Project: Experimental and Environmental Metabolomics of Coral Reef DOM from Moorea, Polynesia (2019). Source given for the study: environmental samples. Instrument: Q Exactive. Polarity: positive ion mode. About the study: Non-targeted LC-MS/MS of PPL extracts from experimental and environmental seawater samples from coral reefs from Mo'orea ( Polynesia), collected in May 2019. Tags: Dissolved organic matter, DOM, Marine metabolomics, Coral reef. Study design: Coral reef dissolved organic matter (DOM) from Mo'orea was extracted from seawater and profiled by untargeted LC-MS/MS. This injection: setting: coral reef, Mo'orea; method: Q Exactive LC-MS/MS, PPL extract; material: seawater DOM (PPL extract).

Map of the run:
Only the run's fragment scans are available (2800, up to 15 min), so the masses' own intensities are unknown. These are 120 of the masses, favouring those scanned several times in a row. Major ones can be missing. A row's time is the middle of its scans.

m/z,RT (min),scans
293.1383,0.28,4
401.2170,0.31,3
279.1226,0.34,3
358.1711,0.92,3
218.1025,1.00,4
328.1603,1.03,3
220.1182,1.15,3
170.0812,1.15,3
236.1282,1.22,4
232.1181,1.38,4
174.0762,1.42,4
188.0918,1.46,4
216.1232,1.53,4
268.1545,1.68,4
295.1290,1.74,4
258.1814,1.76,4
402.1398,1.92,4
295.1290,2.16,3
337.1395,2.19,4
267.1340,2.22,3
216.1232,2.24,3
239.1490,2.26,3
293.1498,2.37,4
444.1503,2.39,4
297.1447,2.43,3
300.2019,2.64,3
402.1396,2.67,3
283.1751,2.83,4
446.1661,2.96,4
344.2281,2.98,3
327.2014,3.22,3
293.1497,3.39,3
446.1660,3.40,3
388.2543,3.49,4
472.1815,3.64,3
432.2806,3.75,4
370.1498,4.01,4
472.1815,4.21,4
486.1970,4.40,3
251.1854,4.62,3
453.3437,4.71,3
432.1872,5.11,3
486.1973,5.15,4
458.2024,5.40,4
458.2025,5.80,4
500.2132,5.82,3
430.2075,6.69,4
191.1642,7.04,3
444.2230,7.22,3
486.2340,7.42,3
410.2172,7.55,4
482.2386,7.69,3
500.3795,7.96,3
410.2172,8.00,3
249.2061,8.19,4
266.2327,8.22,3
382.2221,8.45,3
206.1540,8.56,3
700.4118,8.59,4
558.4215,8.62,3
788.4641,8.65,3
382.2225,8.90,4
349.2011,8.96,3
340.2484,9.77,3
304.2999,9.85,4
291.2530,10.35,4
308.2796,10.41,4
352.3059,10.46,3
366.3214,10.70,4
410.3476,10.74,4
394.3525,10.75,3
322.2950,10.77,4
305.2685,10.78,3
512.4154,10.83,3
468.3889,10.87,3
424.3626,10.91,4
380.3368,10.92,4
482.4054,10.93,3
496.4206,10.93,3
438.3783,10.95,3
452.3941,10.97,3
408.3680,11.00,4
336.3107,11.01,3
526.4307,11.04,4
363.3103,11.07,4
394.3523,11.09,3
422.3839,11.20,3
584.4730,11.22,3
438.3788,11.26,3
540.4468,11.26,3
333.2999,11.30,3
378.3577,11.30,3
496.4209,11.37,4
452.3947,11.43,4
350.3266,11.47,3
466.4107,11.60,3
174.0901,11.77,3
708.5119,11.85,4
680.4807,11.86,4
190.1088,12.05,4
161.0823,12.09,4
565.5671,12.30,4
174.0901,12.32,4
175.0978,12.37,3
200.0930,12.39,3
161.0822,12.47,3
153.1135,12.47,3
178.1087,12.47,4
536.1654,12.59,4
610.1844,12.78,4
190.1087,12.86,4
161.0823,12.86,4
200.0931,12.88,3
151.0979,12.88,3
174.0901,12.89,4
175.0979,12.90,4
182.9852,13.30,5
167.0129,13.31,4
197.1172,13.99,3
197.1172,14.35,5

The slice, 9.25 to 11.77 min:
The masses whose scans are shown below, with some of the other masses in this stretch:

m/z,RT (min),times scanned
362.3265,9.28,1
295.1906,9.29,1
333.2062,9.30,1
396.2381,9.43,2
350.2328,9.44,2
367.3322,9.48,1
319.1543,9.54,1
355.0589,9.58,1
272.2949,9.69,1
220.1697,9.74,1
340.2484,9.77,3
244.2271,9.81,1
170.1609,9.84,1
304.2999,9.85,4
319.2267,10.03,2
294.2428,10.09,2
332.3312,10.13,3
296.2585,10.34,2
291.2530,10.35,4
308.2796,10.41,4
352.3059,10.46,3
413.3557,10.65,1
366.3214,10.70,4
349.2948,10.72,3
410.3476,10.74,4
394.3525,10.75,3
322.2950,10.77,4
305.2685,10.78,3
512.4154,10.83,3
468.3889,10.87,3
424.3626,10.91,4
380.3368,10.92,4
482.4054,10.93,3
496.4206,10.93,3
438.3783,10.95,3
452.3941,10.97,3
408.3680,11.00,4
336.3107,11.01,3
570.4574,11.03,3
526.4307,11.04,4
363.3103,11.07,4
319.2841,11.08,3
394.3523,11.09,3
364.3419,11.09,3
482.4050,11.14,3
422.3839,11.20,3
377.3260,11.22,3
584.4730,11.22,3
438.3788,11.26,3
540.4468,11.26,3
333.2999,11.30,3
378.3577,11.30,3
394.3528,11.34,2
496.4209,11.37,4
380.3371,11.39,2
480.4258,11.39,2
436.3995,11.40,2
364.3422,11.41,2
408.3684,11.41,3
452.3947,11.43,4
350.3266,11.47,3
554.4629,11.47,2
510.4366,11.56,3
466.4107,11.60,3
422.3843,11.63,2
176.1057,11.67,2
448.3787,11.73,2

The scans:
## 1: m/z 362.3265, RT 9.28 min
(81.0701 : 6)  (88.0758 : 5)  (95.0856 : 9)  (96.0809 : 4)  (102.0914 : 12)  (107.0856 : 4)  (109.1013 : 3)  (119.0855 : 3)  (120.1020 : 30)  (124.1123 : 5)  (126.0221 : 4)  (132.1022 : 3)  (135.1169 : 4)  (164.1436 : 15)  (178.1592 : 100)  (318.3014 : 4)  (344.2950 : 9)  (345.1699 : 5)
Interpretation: C20H44NO4+; most likely C20H44NO4 as [M]+. No structure assigned. Confidence 0.95.
Annotated peaks:
- 178.1592 = C12H20N+
- 164.1436 = C11H18N+
- 124.1123 = C8H14N+
- 120.1020 = C5H14NO2+
- 107.0856 = C8H11+
- 102.0914 = C5H12NO+
- 96.0809 = C6H10N+
- 95.0856 = C7H11+
- 88.0758 = C4H10NO+
- 81.0701 = C6H9+

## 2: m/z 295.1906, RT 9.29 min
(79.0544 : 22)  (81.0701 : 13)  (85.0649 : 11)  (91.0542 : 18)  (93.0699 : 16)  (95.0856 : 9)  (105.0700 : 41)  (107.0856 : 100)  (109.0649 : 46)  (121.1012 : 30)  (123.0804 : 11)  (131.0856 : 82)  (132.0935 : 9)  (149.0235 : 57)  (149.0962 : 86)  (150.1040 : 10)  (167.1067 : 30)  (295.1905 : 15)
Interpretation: The ion is C17H27O4+. Confidence 1.00.
Annotated peaks:
- 295.1905 = C17H27O4+ precursor
- 167.1067 = C10H15O2+
- 149.0962 = C10H13O+
- 149.0235 = C8H5O3+
- 131.0856 = C10H11+
- 123.0804 = C8H11O+
- 121.1012 = C9H13+
- 109.0649 = C7H9O+
- 107.0856 = C8H11+
- 105.0700 = C8H9+
- 95.0856 = C7H11+
- 93.0699 = C7H9+
- 91.0542 = C7H7+
- 85.0649 = C5H9O+
- 81.0701 = C6H9+
- 79.0544 = C6H7+

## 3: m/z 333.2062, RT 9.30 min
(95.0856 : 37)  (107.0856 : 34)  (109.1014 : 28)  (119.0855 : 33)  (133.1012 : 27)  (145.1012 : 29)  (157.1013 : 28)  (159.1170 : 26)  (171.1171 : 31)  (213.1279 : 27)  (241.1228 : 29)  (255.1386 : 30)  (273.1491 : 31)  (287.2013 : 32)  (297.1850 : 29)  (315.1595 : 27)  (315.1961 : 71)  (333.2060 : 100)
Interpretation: The ion is C20H29O4+. Confidence 1.00.
Annotated peaks:
- 333.2060 = C20H29O4+ precursor
- 315.1961 = C20H27O3+ (H2O lost)
- 297.1850 = C20H25O2+ (2 H2O lost)
- 287.2013 = C19H27O2+ (CH2O2 lost)
- 273.1491 = C17H21O3+ (C3H8O lost)
- 255.1386 = C17H19O2+
- 213.1279 = C15H17O+
- 171.1171 = C13H15+
- 159.1170 = C12H15+
- 157.1013 = C12H13+
- 145.1012 = C11H13+
- 133.1012 = C10H13+
- 119.0855 = C9H11+
- 109.1014 = C8H13+
- 107.0856 = C8H11+
- 95.0856 = C7H11+

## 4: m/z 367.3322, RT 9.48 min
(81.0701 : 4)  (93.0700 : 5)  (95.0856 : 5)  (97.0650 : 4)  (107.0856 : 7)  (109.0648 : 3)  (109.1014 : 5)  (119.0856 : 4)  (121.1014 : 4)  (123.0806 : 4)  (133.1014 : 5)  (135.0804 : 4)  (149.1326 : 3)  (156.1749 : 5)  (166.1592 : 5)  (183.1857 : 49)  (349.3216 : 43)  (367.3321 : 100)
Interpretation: Ion formula probably C22H43N2O2+. Confidence 0.90.
Annotated peaks:
- 367.3321 = C22H43N2O2+ precursor
- 349.3216 = C22H41N2O+ (H2O lost)
- 183.1857 = C11H23N2+
- 166.1592 = C11H20N+
- 156.1749 = C10H22N+
- 149.1326 = C11H17+
- 135.0804 = C9H11O+
- 133.1014 = C10H13+
- 123.0806 = C8H11O+
- 121.1014 = C9H13+
- 119.0856 = C9H11+
- 109.1014 = C8H13+
- 109.0648 = C7H9O+
- 107.0856 = C8H11+
- 97.0650 = C6H9O+
- 95.0856 = C7H11+
- 93.0700 = C7H9+
- 81.0701 = C6H9+

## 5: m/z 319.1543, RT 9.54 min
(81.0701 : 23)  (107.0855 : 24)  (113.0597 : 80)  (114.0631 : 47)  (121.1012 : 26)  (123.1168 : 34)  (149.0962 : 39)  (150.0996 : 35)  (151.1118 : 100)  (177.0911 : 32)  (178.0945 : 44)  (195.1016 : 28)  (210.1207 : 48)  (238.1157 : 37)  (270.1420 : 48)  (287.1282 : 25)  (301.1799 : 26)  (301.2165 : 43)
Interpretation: The ion is C18H23O5+. A better scan would help confirm this. Confidence 0.98.
Annotated peaks:
- 287.1282 = C17H19O4+ (CH4O lost)
- 195.1016 = C11H15O3+
- 177.0911 = C11H13O2+
- 151.1118 = C10H15O+
- 149.0962 = C10H13O+
- 123.1168 = C9H15+
- 121.1012 = C9H13+
- 113.0597 = C6H9O2+
- 107.0855 = C8H11+
- 81.0701 = C6H9+

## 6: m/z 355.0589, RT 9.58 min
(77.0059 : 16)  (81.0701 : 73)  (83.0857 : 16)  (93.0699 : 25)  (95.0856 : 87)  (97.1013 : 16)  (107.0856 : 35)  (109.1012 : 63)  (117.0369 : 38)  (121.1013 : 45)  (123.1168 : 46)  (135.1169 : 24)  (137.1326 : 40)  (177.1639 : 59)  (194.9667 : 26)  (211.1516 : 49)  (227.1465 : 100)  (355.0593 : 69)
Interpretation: Small ions: 137.1326 C10H17+, 135.1169 C10H15+, 123.1168 C9H15+, 121.1013 C9H13+, 109.1012 C8H13+, 107.0856 C8H11+, 97.1013 C7H13+, 95.0856 C7H11+, 93.0699 C7H9+, 83.0857 C6H11+, 81.0701 C6H9+.

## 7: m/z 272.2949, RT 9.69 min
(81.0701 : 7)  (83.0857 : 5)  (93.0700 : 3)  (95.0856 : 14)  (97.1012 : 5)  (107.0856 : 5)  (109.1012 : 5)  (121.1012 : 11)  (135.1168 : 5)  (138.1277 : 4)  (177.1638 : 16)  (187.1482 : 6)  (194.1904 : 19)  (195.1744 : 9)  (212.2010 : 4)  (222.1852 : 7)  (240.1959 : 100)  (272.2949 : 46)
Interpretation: The ion is C17H38NO+. A better scan would help confirm this. Much of the strong signal is not assigned to this ion.

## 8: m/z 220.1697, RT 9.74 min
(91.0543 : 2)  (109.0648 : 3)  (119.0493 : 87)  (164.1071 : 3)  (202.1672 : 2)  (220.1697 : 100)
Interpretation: The ion is C14H22NO+. Confidence 1.00. Class: Benzene and substituted derivatives.
Annotated peaks:
- 220.1697 = C14H22NO+ precursor
- 119.0493 = C8H7O+

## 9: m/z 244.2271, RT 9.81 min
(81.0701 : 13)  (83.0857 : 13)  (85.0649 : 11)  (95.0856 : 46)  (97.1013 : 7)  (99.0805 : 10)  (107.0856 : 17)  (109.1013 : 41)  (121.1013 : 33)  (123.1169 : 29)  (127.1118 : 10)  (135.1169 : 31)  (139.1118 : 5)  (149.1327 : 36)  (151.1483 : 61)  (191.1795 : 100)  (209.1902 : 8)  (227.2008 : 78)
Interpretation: The ion is C14H30NO2+. Confidence 1.00.
Annotated peaks:
- 227.2008 = C14H27O2+ (NH3 lost)
- 209.1902 = C14H25O+ (H2O + NH3 lost)
- 191.1795 = C14H23+ (2 H2O + NH3 lost)
- 151.1483 = C11H19+
- 149.1327 = C11H17+
- 127.1118 = C8H15O+
- 123.1169 = C9H15+
- 121.1013 = C9H13+
- 109.1013 = C8H13+
- 107.0856 = C8H11+
- 99.0805 = C6H11O+
- 97.1013 = C7H13+
- 95.0856 = C7H11+
- 85.0649 = C5H9O+
- 83.0857 = C6H11+
- 81.0701 = C6H9+

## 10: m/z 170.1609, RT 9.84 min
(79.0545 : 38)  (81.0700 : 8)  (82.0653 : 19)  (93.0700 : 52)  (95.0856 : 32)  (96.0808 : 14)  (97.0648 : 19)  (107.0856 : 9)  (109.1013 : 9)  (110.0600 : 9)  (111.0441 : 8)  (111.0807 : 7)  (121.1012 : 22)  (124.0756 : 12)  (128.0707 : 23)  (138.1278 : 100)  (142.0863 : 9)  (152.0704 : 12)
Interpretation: Unknown.

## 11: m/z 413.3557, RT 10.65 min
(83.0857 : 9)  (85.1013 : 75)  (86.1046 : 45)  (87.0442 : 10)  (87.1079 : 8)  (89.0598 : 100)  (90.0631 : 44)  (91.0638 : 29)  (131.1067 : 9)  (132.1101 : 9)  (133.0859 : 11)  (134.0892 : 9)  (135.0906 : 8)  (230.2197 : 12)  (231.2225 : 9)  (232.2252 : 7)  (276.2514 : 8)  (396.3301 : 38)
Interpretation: Neutral losses: NH3 to 396.3301. Small ions: 133.0859 C6H13O3+, 131.1067 C7H15O2+, 89.0598 C4H9O2+, 87.0442 C4H7O2+, 85.1013 C6H13+, 83.0857 C6H11+.

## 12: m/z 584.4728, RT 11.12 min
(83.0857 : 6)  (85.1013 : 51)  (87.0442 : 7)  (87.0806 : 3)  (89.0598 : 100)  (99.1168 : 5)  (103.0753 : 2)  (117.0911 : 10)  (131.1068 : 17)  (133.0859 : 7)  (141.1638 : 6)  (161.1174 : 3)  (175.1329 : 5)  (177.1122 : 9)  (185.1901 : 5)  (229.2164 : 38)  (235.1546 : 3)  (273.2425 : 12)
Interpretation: Tentatively CCCCCCCCCCCCCCOCCOCCOCCOCCOCCOCCOCCOCCO or a related isomer (C30H62O9, [M+NH4]+). Confidence 0.51. Class: Organooxygen compounds.
Annotated peaks:
- 273.2425 = C16H33O3+
- 229.2164 = C14H29O2+
- 185.1901 = C12H25O+
- 177.1122 = C8H17O4+
- 175.1329 = C9H19O3+
- 141.1638 = C10H21+
- 133.0859 = C6H13O3+
- 131.1068 = C7H15O2+
- 117.0911 = C6H13O2+
- 99.1168 = C7H15+
- 89.0598 = C4H9O2+
- 87.0442 = C4H7O2+
- 85.1013 = C6H13+
- 83.0857 = C6H11+

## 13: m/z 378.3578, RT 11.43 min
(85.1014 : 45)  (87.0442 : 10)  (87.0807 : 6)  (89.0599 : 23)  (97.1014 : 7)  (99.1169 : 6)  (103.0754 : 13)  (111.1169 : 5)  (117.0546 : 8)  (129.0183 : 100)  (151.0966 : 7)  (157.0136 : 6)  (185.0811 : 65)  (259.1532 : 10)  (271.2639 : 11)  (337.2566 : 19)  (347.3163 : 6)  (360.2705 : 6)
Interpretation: Ion formula probably C21H48NO4+. A better scan would help confirm this.

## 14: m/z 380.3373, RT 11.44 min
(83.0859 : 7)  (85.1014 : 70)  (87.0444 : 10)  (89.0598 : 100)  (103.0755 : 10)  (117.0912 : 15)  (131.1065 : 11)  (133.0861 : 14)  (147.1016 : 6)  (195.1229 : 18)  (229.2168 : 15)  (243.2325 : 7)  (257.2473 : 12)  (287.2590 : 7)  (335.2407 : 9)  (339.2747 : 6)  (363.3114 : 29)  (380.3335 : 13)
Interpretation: Likely 3,6,9,12-Tetraoxatetracosan-1-ol, CCCCCCCCCCCCOCCOCCOCCOCCO or a close isomer (C20H42O5, [M+NH4]+). Confidence 0.89. Class: Organooxygen compounds.
Annotated peaks:
- 380.3335 = C20H46NO5+ precursor
- 363.3114 = C20H43O5+ (NH3 lost)
- 287.2590 = C17H35O3+
- 195.1229 = C8H19O5+
- 147.1016 = C7H15O3+
- 131.1065 = C7H15O2+
- 117.0912 = C6H13O2+
- 103.0755 = C5H11O2+
- 87.0444 = C4H7O2+
- 85.1014 = C6H13+
- 83.0859 = C6H11+
Chance of each structure for C20H42O5 [M+NH4]+:
- 3,6,9,12-Tetraoxatetracosan-1-ol, CCCCCCCCCCCCOCCOCCOCCOCCO 32%
- CCCCCCCCCCOCCOCCOCC(C)OCC(C)O (in silico) 7%
- none of these 61%

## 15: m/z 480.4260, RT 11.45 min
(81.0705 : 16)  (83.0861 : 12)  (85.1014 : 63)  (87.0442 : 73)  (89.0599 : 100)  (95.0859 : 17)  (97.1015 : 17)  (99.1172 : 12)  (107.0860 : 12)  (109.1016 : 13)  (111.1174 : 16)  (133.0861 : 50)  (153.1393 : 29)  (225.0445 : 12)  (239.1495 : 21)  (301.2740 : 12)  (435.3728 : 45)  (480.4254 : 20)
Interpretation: Tentatively 2-[2-[2-[2-(2-hexadecoxyethoxy)ethoxy]ethoxy]ethoxy]ethanol, CCCCCCCCCCCCCCCCOCCOCCOCCOCCOCCO or a related isomer (C26H54O6, [M+NH4]+). Confidence 0.52. Class: Organooxygen compounds.
Annotated peaks:
- 480.4254 = C26H58NO6+ precursor
- 239.1495 = C10H23O6+
- 111.1174 = C8H15+
- 109.1016 = C8H13+
- 107.0860 = C8H11+
- 99.1172 = C7H15+
- 97.1015 = C7H13+
- 95.0859 = C7H11+
- 87.0442 = C4H7O2+
- 85.1014 = C6H13+
- 83.0861 = C6H11+
- 81.0705 = C6H9+
Chance of each structure for C26H54O6 [M+NH4]+:
- 2-[2-[2-[2-(2-hexadecoxyethoxy)ethoxy]ethoxy]ethoxy]ethanol, CCCCCCCCCCCCCCCCOCCOCCOCCOCCOCCO 27%
- none of these 73%

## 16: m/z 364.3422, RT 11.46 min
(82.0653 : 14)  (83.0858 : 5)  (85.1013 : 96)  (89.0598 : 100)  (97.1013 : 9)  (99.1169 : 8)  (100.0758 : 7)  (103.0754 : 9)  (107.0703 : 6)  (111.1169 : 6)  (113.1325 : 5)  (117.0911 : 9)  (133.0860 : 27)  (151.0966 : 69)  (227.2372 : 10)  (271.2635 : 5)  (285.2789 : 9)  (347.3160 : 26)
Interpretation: Tentatively 2-[2-(2-tetradecoxyethoxy)ethoxy]ethanol, CCCCCCCCCCCCCCOCCOCCOCCO or a related isomer (C20H42O4, [M+NH4]+). Confidence 0.59. Class: Organooxygen compounds.
Annotated peaks:
- 347.3160 = C20H43O4+ (NH3 lost)
- 285.2789 = C18H37O2+
- 271.2635 = C17H35O2+
- 151.0966 = C6H15O4+
- 117.0911 = C6H13O2+
- 113.1325 = C8H17+
- 111.1169 = C8H15+
- 107.0703 = C4H11O3+
- 103.0754 = C5H11O2+
- 99.1169 = C7H15+
- 97.1013 = C7H13+
- 85.1013 = C6H13+
- 83.0858 = C6H11+

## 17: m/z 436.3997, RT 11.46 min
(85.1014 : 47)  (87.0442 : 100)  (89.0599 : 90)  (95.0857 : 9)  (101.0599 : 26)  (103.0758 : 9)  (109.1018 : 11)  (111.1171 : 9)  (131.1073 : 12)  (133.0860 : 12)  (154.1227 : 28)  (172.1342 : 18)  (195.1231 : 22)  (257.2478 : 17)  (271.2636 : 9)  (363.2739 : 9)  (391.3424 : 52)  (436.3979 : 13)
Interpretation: Ion formula probably C24H54NO5+. Confidence 0.89. Class: Organooxygen compounds.
Annotated peaks:
- 436.3979 = C24H54NO5+ precursor
- 391.3424 = C22H47O5+ (C2H7N lost)
- 195.1231 = C8H19O5+
- 172.1342 = C9H18NO2+
- 154.1227 = C9H16NO+
- 131.1073 = C7H15O2+
- 111.1171 = C8H15+
- 109.1018 = C8H13+
- 103.0758 = C5H11O2+
- 101.0599 = C5H9O2+
- 95.0857 = C7H11+
- 87.0442 = C4H7O2+
- 85.1014 = C6H13+

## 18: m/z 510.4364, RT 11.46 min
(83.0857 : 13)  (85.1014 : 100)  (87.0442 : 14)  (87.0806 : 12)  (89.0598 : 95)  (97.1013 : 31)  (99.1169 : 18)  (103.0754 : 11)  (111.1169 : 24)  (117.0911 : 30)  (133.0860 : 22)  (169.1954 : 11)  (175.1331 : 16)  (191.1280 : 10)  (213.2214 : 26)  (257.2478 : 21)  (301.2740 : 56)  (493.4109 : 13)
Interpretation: Tentatively CCCCCCCCCCCCCCCOCCOCCOCCOCCOCCOCCO or a related isomer (C27H56O7, [M+NH4]+). Confidence 0.52. Class: Organooxygen compounds.
Annotated peaks:
- 493.4109 = C27H57O7+ (NH3 lost)
- 257.2478 = C16H33O2+
- 213.2214 = C14H29O+
- 191.1280 = C9H19O4+
- 175.1331 = C9H19O3+
- 169.1954 = C12H25+
- 117.0911 = C6H13O2+
- 111.1169 = C8H15+
- 103.0754 = C5H11O2+
- 99.1169 = C7H15+
- 97.1013 = C7H13+
- 87.0806 = C5H11O+
- 87.0442 = C4H7O2+
- 85.1014 = C6H13+
- 83.0857 = C6H11+

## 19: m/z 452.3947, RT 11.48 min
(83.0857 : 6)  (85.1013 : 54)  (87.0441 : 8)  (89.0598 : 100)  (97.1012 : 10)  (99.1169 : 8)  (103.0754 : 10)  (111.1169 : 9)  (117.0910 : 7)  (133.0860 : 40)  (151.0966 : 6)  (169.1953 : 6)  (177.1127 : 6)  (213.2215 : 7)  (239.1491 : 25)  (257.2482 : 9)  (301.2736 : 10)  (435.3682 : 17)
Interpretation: Tentatively CCCCCCCCCCCCCCOCCOCCOCCOCCOCCO or a related isomer (C24H50O6, [M+NH4]+). Confidence 0.66. Class: Organooxygen compounds.
Annotated peaks:
- 435.3682 = C24H51O6+ (NH3 lost)
- 239.1491 = C10H23O6+
- 213.2215 = C14H29O+
- 169.1953 = C12H25+
- 151.0966 = C6H15O4+
- 117.0910 = C6H13O2+
- 111.1169 = C8H15+
- 103.0754 = C5H11O2+
- 99.1169 = C7H15+
- 97.1012 = C7H13+
- 87.0441 = C4H7O2+
- 85.1013 = C6H13+
- 83.0857 = C6H11+

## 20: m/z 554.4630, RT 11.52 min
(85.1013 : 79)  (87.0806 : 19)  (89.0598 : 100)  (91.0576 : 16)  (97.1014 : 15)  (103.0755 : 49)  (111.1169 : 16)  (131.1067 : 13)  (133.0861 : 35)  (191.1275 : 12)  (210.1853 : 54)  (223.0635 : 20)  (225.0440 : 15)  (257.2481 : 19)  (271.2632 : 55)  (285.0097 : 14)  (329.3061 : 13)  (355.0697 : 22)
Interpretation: The ion is C29H64NO8+. Confidence 0.97. Class: Organooxygen compounds. A better scan would help confirm this.
Annotated peaks:
- 271.2632 = C17H35O2+
- 257.2481 = C16H33O2+
- 210.1853 = C13H24NO+
- 191.1275 = C9H19O4+
- 131.1067 = C7H15O2+
- 111.1169 = C8H15+
- 103.0755 = C5H11O2+
- 97.1014 = C7H13+
- 87.0806 = C5H11O+
- 85.1013 = C6H13+

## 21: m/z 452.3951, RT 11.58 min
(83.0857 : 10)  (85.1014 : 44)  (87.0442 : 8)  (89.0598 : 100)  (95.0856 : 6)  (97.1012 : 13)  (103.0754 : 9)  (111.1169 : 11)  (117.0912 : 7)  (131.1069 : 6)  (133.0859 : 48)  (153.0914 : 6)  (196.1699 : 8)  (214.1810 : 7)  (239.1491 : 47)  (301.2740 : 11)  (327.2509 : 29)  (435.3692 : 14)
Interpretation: Tentatively CCCCCCCCCCCCCCOCCOCCOCCOCCOCCO or a related isomer (C24H50O6, [M+NH4]+). Confidence 0.65. Class: Organooxygen compounds.
Annotated peaks:
- 435.3692 = C24H51O6+ (NH3 lost)
- 239.1491 = C10H23O6+
- 214.1810 = C12H24NO2+
- 196.1699 = C12H22NO+
- 153.0914 = C9H13O2+
- 131.1069 = C7H15O2+
- 117.0912 = C6H13O2+
- 111.1169 = C8H15+
- 103.0754 = C5H11O2+
- 97.1012 = C7H13+
- 95.0856 = C7H11+
- 87.0442 = C4H7O2+
- 85.1014 = C6H13+
- 83.0857 = C6H11+

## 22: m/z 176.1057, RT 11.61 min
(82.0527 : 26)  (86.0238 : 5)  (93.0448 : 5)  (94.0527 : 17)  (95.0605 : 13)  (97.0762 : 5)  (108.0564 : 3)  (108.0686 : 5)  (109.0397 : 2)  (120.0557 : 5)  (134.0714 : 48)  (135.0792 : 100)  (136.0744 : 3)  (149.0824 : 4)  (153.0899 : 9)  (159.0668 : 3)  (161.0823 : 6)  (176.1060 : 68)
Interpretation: Small ions: 161.0823 C8H9N4+, 134.0714 C7H8N3+.

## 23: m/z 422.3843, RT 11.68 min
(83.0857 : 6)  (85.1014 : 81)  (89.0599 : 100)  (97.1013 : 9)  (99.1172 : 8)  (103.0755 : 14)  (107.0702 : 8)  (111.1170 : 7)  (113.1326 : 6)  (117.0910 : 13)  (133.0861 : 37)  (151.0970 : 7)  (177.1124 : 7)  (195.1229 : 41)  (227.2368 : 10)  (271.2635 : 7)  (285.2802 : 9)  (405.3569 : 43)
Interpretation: Tentatively 2-[2-[2-(2-pentadecoxyethoxy)ethoxy]ethoxy]ethanol, CCCCCCCCCCCCCCCOCCOCCOCCOCCO or a related isomer (C23H48O5, [M+NH4]+). Confidence 0.52. Class: Organooxygen compounds.
Annotated peaks:
- 405.3569 = C23H49O5+ (NH3 lost)
- 227.2368 = C15H31O+
- 195.1229 = C8H19O5+
- 151.0970 = C6H15O4+
- 117.0910 = C6H13O2+
- 113.1326 = C8H17+
- 111.1170 = C8H15+
- 107.0702 = C4H11O3+
- 103.0755 = C5H11O2+
- 99.1172 = C7H15+
- 97.1013 = C7H13+
- 85.1014 = C6H13+
- 83.0857 = C6H11+
Chance of each structure for C23H48O5 [M+NH4]+:
- 2-[2-[2-(2-pentadecoxyethoxy)ethoxy]ethoxy]ethanol, CCCCCCCCCCCCCCCOCCOCCOCCOCCO 38%
- 1-[2-[2-[2-(2-ethoxyethoxy)ethoxy]ethoxy]ethoxy]tridecane, CCCCCCCCCCCCCOCCOCCOCCOCCOCC 4%
- CC(C)CCCC(C)CCCC(C)CCOCCOCCOCCOCCO 3%
- none of these 55%

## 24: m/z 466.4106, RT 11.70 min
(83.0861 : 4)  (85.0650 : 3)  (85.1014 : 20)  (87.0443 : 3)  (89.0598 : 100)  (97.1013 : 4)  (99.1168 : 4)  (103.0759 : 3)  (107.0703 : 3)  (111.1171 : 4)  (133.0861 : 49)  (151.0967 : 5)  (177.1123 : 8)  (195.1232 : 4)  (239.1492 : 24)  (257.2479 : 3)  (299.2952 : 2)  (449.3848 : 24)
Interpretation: Tentatively CCCCCCCCCCCCCCCOCCOCCOCCOCCOCCO or a related isomer (C25H52O6, [M+NH4]+). Confidence 0.53. Class: Organooxygen compounds.
Annotated peaks:
- 449.3848 = C25H53O6+ (NH3 lost)
- 239.1492 = C10H23O6+
- 151.0967 = C6H15O4+
- 111.1171 = C8H15+
- 99.1168 = C7H15+
- 97.1013 = C7H13+
- 85.1014 = C6H13+

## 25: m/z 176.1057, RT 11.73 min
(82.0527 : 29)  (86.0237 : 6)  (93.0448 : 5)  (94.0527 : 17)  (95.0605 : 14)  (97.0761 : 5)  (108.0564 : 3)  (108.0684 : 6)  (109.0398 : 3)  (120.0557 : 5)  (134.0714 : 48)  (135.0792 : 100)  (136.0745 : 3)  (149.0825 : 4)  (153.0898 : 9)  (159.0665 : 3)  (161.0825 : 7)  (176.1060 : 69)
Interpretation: Small ions: 161.0825 C8H9N4+, 134.0714 C7H8N3+, 120.0557 C6H6N3+.

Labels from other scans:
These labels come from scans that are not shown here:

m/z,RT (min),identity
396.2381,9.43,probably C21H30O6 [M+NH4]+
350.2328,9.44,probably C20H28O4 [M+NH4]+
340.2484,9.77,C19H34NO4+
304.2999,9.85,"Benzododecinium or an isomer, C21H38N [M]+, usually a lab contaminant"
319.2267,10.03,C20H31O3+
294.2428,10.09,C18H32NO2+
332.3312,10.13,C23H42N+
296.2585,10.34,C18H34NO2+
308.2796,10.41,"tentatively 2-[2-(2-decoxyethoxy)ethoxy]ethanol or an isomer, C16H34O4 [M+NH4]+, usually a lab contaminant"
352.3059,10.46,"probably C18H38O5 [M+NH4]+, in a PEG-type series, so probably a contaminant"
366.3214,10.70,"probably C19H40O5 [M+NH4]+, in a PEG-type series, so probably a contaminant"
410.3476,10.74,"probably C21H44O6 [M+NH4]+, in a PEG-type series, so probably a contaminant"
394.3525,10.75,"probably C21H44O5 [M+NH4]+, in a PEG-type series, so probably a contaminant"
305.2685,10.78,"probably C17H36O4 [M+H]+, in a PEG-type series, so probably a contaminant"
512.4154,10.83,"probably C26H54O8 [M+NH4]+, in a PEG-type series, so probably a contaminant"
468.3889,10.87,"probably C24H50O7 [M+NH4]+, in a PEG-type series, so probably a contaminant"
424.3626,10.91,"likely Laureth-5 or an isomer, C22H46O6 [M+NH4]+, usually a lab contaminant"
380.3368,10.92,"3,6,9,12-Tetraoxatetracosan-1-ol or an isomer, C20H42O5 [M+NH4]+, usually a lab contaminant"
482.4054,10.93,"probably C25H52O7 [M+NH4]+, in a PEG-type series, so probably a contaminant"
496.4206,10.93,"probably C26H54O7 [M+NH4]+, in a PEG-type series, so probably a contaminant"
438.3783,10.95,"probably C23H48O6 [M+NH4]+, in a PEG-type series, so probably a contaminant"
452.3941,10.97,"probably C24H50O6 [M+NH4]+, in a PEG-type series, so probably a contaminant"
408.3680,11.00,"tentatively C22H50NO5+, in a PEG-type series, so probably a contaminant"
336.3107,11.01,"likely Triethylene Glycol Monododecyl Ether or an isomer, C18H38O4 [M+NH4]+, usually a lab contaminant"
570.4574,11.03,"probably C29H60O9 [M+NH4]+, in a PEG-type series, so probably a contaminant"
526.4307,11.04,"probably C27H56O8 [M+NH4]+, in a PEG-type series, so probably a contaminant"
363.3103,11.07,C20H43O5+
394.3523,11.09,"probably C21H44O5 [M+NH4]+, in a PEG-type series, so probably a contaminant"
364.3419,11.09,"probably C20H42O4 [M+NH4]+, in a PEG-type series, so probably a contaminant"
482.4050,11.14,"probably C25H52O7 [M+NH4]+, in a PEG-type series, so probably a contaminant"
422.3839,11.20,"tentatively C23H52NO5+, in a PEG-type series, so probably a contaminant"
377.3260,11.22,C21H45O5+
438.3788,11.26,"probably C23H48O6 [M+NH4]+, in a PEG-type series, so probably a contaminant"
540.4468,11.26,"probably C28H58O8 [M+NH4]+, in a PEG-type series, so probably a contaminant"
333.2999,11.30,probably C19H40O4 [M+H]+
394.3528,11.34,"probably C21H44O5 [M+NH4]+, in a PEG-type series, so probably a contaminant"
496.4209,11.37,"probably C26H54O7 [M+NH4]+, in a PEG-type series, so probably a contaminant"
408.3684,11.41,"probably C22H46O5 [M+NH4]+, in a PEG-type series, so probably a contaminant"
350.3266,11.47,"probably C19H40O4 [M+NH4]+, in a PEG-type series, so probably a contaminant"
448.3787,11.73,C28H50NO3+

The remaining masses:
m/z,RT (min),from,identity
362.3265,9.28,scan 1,probably C20H44NO4 [M]+
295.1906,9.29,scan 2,C17H27O4+
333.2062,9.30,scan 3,C20H29O4+
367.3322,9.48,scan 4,tentatively C22H43N2O2+
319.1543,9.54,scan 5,probably C18H23O5+
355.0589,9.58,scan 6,no label
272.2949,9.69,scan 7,probably C17H38NO+ (the spectrum may be mixed)
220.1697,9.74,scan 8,C14H22NO+
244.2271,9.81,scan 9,C14H30NO2+
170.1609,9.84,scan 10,no label
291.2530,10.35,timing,"probably [M+H]+ of the molecule that gives 308.2796 (tentatively 2-[2-(2-decoxyethoxy)ethoxy]ethanol or an isomer), usually a lab contaminant"
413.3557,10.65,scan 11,no label
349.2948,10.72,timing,"probably [M+H]+ of the molecule that gives 366.3214 (C19H40O5), in a PEG-type series, so probably a contaminant"
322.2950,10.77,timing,"probably [M+NH4]+ of the molecule that gives 305.2685 (C17H36O4), in a PEG-type series, so probably a contaminant"
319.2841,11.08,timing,"probably [M+H]+ of the molecule that gives 336.3107 (likely Triethylene Glycol Monododecyl Ether or an isomer), usually a lab contaminant"
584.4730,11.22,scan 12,"tentatively CCCCCCCCCCCCCCOCCOCCOCCOCCOCCOCCOCCOCCO or an isomer, C30H62O9 [M+NH4]+, usually a lab contaminant"
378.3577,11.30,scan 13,"tentatively C21H48NO4+, in a PEG-type series, so probably a contaminant"
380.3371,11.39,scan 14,"likely 3,6,9,12-Tetraoxatetracosan-1-ol or an isomer, C20H42O5 [M+NH4]+, usually a lab contaminant"
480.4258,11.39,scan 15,"tentatively 2-[2-[2-[2-(2-hexadecoxyethoxy)ethoxy]ethoxy]ethoxy]ethanol or an isomer, C26H54O6 [M+NH4]+, usually a lab contaminant"
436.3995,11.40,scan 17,tentatively C24H54NO5+
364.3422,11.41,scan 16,"tentatively 2-[2-(2-tetradecoxyethoxy)ethoxy]ethanol or an isomer, C20H42O4 [M+NH4]+, usually a lab contaminant"
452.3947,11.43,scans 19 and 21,"tentatively CCCCCCCCCCCCCCOCCOCCOCCOCCOCCO or an isomer, C24H50O6 [M+NH4]+, usually a lab contaminant"
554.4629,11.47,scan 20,"probably C29H64NO8+, in a PEG-type series, so probably a contaminant"
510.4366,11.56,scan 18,"tentatively CCCCCCCCCCCCCCCOCCOCCOCCOCCOCCOCCO or an isomer, C27H56O7 [M+NH4]+, usually a lab contaminant"
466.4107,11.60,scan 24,"tentatively CCCCCCCCCCCCCCCOCCOCCOCCOCCOCCO or an isomer, C25H52O6 [M+NH4]+, usually a lab contaminant"
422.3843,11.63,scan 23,"tentatively 2-[2-[2-(2-pentadecoxyethoxy)ethoxy]ethoxy]ethanol or an isomer, C23H48O5 [M+NH4]+, usually a lab contaminant"
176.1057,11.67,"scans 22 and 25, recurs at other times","no label (perhaps background, or a peak's tail)"

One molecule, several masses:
- At 10.41 min, 2 masses probably come from one molecule, tentatively 2-[2-(2-decoxyethoxy)ethoxy]ethanol or an isomer (C16H34O4), usually a lab contaminant: 308.2796 [M+NH4]+ and 291.2530 [M+H]+.
- At 10.70 min, 2 masses probably come from one molecule, C19H40O5, in a PEG-type series, so probably a contaminant: 366.3214 [M+NH4]+ and 349.2948 [M+H]+.
- At 10.78 min, 2 masses probably come from one molecule, C17H36O4, in a PEG-type series, so probably a contaminant: 305.2685 [M+H]+ and 322.2950 [M+NH4]+.
- At 11.01 min, 2 masses probably come from one molecule, likely Triethylene Glycol Monododecyl Ether or an isomer (C18H38O4), usually a lab contaminant: 336.3107 [M+NH4]+ and 319.2841 [M+H]+.